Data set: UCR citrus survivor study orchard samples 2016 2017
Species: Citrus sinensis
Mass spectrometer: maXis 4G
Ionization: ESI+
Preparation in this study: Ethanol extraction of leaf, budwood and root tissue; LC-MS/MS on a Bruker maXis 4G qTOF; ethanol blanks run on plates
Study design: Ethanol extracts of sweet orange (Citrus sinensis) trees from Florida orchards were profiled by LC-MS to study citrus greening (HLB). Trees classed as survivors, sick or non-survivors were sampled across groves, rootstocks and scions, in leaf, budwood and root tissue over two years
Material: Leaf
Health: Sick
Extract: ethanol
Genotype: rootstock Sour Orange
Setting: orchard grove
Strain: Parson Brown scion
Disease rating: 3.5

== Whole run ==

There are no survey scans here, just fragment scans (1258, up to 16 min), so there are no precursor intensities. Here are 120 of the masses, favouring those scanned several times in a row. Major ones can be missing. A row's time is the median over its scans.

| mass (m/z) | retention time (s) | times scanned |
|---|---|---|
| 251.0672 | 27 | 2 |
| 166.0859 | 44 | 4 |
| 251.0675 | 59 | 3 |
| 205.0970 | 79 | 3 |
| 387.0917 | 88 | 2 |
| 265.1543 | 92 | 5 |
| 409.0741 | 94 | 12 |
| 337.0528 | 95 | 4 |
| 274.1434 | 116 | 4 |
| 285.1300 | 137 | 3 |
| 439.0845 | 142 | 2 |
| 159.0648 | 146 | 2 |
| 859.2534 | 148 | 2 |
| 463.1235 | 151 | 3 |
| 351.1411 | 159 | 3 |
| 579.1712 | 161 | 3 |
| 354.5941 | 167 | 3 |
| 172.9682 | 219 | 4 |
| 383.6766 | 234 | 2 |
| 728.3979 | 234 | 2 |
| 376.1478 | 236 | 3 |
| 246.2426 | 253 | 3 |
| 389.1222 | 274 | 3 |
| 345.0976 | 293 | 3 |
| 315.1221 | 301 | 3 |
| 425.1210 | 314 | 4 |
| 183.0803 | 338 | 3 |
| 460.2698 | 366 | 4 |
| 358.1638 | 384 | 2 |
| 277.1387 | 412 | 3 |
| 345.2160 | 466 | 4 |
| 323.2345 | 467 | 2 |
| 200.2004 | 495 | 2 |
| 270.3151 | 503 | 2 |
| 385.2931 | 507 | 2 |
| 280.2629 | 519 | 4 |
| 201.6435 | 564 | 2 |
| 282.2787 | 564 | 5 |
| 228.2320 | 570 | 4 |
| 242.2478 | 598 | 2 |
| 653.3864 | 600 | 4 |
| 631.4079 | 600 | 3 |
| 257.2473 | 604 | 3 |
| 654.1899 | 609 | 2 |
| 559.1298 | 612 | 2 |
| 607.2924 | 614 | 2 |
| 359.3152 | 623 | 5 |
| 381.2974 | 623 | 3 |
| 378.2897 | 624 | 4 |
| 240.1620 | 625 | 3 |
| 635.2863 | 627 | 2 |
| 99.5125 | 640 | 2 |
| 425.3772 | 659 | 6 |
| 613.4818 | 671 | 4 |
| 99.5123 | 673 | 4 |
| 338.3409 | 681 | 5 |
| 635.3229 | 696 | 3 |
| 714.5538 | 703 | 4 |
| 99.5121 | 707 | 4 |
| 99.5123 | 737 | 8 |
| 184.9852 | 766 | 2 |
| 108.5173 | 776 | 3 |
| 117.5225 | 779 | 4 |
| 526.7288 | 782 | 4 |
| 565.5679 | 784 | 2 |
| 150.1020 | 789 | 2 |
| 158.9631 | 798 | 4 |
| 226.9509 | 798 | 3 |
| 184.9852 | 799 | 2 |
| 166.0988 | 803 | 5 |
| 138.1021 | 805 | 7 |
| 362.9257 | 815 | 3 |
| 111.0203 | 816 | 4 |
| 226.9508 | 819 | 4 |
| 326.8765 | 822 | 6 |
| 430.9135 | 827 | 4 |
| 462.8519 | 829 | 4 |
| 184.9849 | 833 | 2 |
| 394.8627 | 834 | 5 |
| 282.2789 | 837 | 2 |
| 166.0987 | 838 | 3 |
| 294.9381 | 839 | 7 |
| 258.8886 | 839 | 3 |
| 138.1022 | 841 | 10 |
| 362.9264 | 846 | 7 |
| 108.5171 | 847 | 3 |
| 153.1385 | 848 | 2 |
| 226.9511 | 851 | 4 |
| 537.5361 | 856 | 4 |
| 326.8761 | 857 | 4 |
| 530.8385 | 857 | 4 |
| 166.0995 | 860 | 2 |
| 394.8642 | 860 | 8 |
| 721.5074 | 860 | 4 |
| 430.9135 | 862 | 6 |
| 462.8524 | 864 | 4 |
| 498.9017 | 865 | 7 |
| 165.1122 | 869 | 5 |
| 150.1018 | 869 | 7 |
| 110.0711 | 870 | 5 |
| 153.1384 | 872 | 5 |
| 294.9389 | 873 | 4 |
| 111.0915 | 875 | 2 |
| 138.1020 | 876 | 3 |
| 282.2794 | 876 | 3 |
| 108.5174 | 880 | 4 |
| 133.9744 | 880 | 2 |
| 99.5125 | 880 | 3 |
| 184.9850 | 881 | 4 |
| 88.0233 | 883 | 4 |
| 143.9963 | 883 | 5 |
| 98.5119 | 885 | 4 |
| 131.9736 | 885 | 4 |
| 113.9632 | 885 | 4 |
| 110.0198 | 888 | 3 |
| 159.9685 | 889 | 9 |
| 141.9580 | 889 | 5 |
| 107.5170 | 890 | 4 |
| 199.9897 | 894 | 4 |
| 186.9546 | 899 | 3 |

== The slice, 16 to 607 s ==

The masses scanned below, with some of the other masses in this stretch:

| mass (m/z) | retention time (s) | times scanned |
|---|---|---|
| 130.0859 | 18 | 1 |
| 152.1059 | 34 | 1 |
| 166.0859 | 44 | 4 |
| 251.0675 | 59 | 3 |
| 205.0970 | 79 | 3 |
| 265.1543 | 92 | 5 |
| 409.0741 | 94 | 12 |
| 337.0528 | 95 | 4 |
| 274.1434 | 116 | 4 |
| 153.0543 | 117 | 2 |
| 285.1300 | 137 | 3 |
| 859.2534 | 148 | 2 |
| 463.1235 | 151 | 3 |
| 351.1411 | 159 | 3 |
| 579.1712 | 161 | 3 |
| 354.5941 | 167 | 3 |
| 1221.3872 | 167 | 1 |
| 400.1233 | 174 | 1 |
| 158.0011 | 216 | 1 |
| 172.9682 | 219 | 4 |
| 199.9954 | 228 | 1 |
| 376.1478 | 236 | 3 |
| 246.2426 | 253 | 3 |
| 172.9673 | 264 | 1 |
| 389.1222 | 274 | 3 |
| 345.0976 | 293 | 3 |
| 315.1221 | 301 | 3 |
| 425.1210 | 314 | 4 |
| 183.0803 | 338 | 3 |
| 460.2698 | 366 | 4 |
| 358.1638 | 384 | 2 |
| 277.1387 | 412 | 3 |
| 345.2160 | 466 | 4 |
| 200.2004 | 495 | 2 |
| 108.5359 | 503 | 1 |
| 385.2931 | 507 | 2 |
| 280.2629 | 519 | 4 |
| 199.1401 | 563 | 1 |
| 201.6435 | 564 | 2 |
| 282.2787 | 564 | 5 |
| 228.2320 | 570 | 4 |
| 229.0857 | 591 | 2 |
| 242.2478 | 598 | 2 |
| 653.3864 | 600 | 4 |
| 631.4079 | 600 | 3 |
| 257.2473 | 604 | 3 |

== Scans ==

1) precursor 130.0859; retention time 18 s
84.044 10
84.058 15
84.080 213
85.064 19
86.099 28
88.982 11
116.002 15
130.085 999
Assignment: Peaks explained: 85.064 C5H9O+, 84.080 C5H10N+. Likely formula C6H11NO2 ([M+H]+, ion C6H12NO2+). Estimated probability 0.92. Class: Carboxylic acids and derivatives.
Ranked candidates for C6H11NO2 [M+H]+:
  0.19 Pipecolic acid, O=C(O)C1CCCCN1
  0.05 N-Methyl-L-proline, CN1CCCC1C(=O)O
  0.03 cycloleucine, NC1(C(=O)O)CCCC1
  0.73 not listed

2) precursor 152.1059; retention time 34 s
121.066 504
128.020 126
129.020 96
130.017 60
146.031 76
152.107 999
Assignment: Ion formula C9H14NO+; adduct and structure open. Estimated probability 0.98.

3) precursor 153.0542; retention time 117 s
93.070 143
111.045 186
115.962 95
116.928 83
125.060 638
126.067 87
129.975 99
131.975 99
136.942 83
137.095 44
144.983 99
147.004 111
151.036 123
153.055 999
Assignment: Assigned product ions: 125.060 C7H9O2+, 111.045 C6H7O2+. Likely formula C8H8O3 ([M+H]+, ion C8H9O3+). Estimated probability 0.88.
Ranked candidates for C8H8O3 [M+H]+:
  0.15 Vanillin, COc1cc(C=O)ccc1O
  0.05 2-(4-methyl-5-oxofuran-2-ylidene)propanal, CC1=CC(=C(C)C=O)OC1=O
  0.04 5-methyl-4-prop-1-en-2-ylfuran-2,3-dione, C=C(C)C1=C(C)OC(=O)C1=O
  0.76 not listed

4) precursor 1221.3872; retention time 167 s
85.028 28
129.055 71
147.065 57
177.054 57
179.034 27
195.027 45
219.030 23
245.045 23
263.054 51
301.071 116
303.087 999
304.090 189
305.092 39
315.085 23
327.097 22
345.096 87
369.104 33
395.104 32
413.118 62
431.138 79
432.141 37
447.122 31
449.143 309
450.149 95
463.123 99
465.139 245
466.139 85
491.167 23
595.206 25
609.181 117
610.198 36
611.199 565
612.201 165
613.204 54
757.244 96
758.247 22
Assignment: Peaks explained: 449.143 C22H25O10+, 303.087 C16H15O6+. Ion formula C56H69O30+; adduct and structure open. Estimated probability 1.00. Class: Flavonoids.

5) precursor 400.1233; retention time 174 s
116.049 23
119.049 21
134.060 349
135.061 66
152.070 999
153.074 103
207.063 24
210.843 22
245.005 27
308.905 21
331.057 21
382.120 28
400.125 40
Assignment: Fragments: 152.070 C8H10NO2+, 134.060 C8H8NO+. Likely formula C17H21NO10 ([M+H]+, ion C17H22NO10+). Estimated probability 0.94.
Ranked candidates for C17H21NO10 [M+H]+:
  0.14 CNc1ccccc1C(=O)OC1OC(COC(=O)CC(=O)O)C(O)C(O)C1O (in silico)
  0.86 not listed

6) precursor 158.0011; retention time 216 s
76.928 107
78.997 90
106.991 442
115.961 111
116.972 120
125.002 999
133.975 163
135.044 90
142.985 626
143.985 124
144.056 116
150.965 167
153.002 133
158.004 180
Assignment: Likely inorganic or metal-containing ion. Estimated probability 0.80.

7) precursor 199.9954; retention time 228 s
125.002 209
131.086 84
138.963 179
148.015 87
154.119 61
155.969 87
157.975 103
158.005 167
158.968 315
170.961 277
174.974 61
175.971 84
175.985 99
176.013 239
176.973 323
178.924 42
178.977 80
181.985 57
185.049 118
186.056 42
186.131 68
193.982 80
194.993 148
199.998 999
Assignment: Precursor loses H2O to 181.985.

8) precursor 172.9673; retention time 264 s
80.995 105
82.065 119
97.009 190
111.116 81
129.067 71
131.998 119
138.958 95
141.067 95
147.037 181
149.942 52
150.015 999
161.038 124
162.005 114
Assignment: No confident match or formula.

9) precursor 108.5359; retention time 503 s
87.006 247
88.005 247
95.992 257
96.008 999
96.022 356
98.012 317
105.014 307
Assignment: Not annotated.

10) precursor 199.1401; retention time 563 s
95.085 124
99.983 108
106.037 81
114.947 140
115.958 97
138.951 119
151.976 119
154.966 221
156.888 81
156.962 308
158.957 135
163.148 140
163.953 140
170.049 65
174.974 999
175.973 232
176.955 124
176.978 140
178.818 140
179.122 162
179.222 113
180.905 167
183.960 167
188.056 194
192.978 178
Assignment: No confident match or formula.

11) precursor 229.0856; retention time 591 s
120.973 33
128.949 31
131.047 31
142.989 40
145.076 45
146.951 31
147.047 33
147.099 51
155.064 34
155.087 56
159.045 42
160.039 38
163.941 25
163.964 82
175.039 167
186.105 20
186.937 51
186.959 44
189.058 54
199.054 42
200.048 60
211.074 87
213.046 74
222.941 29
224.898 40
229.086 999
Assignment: Peaks explained: 211.074 C14H11O2+, 175.039 C10H7O3+, 159.045 C10H7O2+. Ion formula C14H13O3+; adduct and structure open.

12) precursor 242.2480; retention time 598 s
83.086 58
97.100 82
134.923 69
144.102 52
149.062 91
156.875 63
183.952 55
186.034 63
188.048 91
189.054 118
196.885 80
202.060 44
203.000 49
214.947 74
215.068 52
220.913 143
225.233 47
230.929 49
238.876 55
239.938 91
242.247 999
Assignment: Best ion formula, uncertain: C15H32NO+. This scan alone may not settle the call.

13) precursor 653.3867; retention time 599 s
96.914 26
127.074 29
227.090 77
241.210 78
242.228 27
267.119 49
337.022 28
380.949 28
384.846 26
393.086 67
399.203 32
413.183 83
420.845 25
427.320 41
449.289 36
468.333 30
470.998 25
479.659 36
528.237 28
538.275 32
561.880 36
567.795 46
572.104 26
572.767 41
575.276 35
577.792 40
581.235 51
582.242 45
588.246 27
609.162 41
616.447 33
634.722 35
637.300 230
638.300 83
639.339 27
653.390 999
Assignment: Ion formula C33H58NaO11+; adduct and structure open. This scan alone may not settle the call.

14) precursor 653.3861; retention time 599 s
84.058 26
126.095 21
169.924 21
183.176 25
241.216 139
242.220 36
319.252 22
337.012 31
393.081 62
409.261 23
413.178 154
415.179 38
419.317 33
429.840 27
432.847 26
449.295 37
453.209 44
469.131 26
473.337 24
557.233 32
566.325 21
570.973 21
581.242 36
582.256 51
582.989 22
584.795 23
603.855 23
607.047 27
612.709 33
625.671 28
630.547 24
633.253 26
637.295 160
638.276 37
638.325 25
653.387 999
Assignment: Ion formula C33H58NaO11+; adduct and structure open. This scan alone may not settle the call.

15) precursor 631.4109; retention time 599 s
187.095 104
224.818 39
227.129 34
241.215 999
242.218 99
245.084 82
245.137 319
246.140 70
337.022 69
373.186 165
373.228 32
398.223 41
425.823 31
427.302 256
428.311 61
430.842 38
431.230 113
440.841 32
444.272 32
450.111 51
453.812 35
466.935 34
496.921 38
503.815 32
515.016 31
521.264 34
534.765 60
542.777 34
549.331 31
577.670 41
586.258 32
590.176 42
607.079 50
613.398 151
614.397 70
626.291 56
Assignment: Best ion formula, uncertain: C33H59O11+. This ion alone may not settle the call. Estimated probability 0.53.

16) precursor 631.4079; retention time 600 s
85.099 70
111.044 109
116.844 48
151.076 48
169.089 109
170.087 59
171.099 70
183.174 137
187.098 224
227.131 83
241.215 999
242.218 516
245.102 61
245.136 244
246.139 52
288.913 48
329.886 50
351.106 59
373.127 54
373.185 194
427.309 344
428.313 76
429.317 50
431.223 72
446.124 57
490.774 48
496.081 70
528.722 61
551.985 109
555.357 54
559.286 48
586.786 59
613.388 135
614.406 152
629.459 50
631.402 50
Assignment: Best ion formula, uncertain: C33H59O11+. This ion alone may not settle the call. Estimated probability 0.63.

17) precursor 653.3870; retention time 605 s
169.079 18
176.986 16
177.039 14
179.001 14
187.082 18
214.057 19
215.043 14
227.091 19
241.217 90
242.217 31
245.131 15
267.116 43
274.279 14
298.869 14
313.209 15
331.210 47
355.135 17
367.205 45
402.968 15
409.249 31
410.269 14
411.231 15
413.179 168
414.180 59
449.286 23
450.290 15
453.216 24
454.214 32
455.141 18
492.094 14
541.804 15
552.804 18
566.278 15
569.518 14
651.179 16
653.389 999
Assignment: Likely formula C33H58O11 ([M+Na]+, ion C33H58NaO11+). This scan alone may not settle the call. Estimated probability 0.85.

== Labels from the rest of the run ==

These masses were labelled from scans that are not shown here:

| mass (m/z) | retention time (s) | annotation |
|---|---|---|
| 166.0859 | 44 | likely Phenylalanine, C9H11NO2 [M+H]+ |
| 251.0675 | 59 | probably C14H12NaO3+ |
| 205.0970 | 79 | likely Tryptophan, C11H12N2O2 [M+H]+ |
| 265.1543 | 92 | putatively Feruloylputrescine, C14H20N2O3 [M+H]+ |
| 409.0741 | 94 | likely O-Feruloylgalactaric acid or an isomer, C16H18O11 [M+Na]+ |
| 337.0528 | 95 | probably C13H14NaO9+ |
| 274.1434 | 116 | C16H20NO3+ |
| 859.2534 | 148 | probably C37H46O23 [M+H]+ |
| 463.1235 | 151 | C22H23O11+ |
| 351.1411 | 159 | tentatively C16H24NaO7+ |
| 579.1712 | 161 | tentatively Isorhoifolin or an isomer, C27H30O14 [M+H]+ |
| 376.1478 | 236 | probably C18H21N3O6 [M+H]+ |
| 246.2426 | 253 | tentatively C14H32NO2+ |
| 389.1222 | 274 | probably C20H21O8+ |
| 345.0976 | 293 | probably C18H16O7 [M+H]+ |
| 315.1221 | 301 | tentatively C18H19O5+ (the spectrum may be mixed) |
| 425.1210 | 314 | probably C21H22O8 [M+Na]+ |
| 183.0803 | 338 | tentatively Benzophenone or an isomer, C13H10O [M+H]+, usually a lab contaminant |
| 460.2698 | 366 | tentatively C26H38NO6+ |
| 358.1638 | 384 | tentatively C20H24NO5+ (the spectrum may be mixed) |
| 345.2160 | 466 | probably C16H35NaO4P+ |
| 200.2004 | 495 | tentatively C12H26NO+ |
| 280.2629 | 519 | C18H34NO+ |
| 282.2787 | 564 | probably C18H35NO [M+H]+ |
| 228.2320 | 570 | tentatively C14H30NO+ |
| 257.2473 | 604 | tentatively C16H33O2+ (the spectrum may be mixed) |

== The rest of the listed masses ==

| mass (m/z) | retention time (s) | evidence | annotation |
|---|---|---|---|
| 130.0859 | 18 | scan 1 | probably C6H11NO2 [M+H]+ |
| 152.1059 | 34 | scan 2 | C9H14NO+ |
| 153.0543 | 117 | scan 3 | probably C8H8O3 [M+H]+ |
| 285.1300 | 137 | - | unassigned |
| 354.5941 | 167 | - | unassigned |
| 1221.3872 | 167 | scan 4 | C56H69O30+ |
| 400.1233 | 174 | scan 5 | probably C17H21NO10 [M+H]+ |
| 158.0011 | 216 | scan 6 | probably an inorganic or metal-containing ion |
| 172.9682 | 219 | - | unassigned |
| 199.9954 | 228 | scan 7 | unassigned |
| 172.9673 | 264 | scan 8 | unassigned |
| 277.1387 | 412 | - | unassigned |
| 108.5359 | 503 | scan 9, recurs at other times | unassigned (perhaps background, or a peak's tail) |
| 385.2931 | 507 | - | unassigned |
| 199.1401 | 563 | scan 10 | unassigned |
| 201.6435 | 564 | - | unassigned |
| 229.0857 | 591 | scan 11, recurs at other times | probably C14H13O3+ (perhaps background, or a peak's tail) |
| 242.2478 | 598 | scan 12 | tentatively C15H32NO+ |
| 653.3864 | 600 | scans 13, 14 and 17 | probably C33H58O11 [M+Na]+ |
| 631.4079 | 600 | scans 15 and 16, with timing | probably [M+H]+ of the molecule that gives 653.3864 (C33H58O11) |

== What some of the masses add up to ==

- At 600 s, 2 masses probably come from one molecule, C33H58O11: 653.3864 [M+Na]+ and 631.4079 [M+H]+.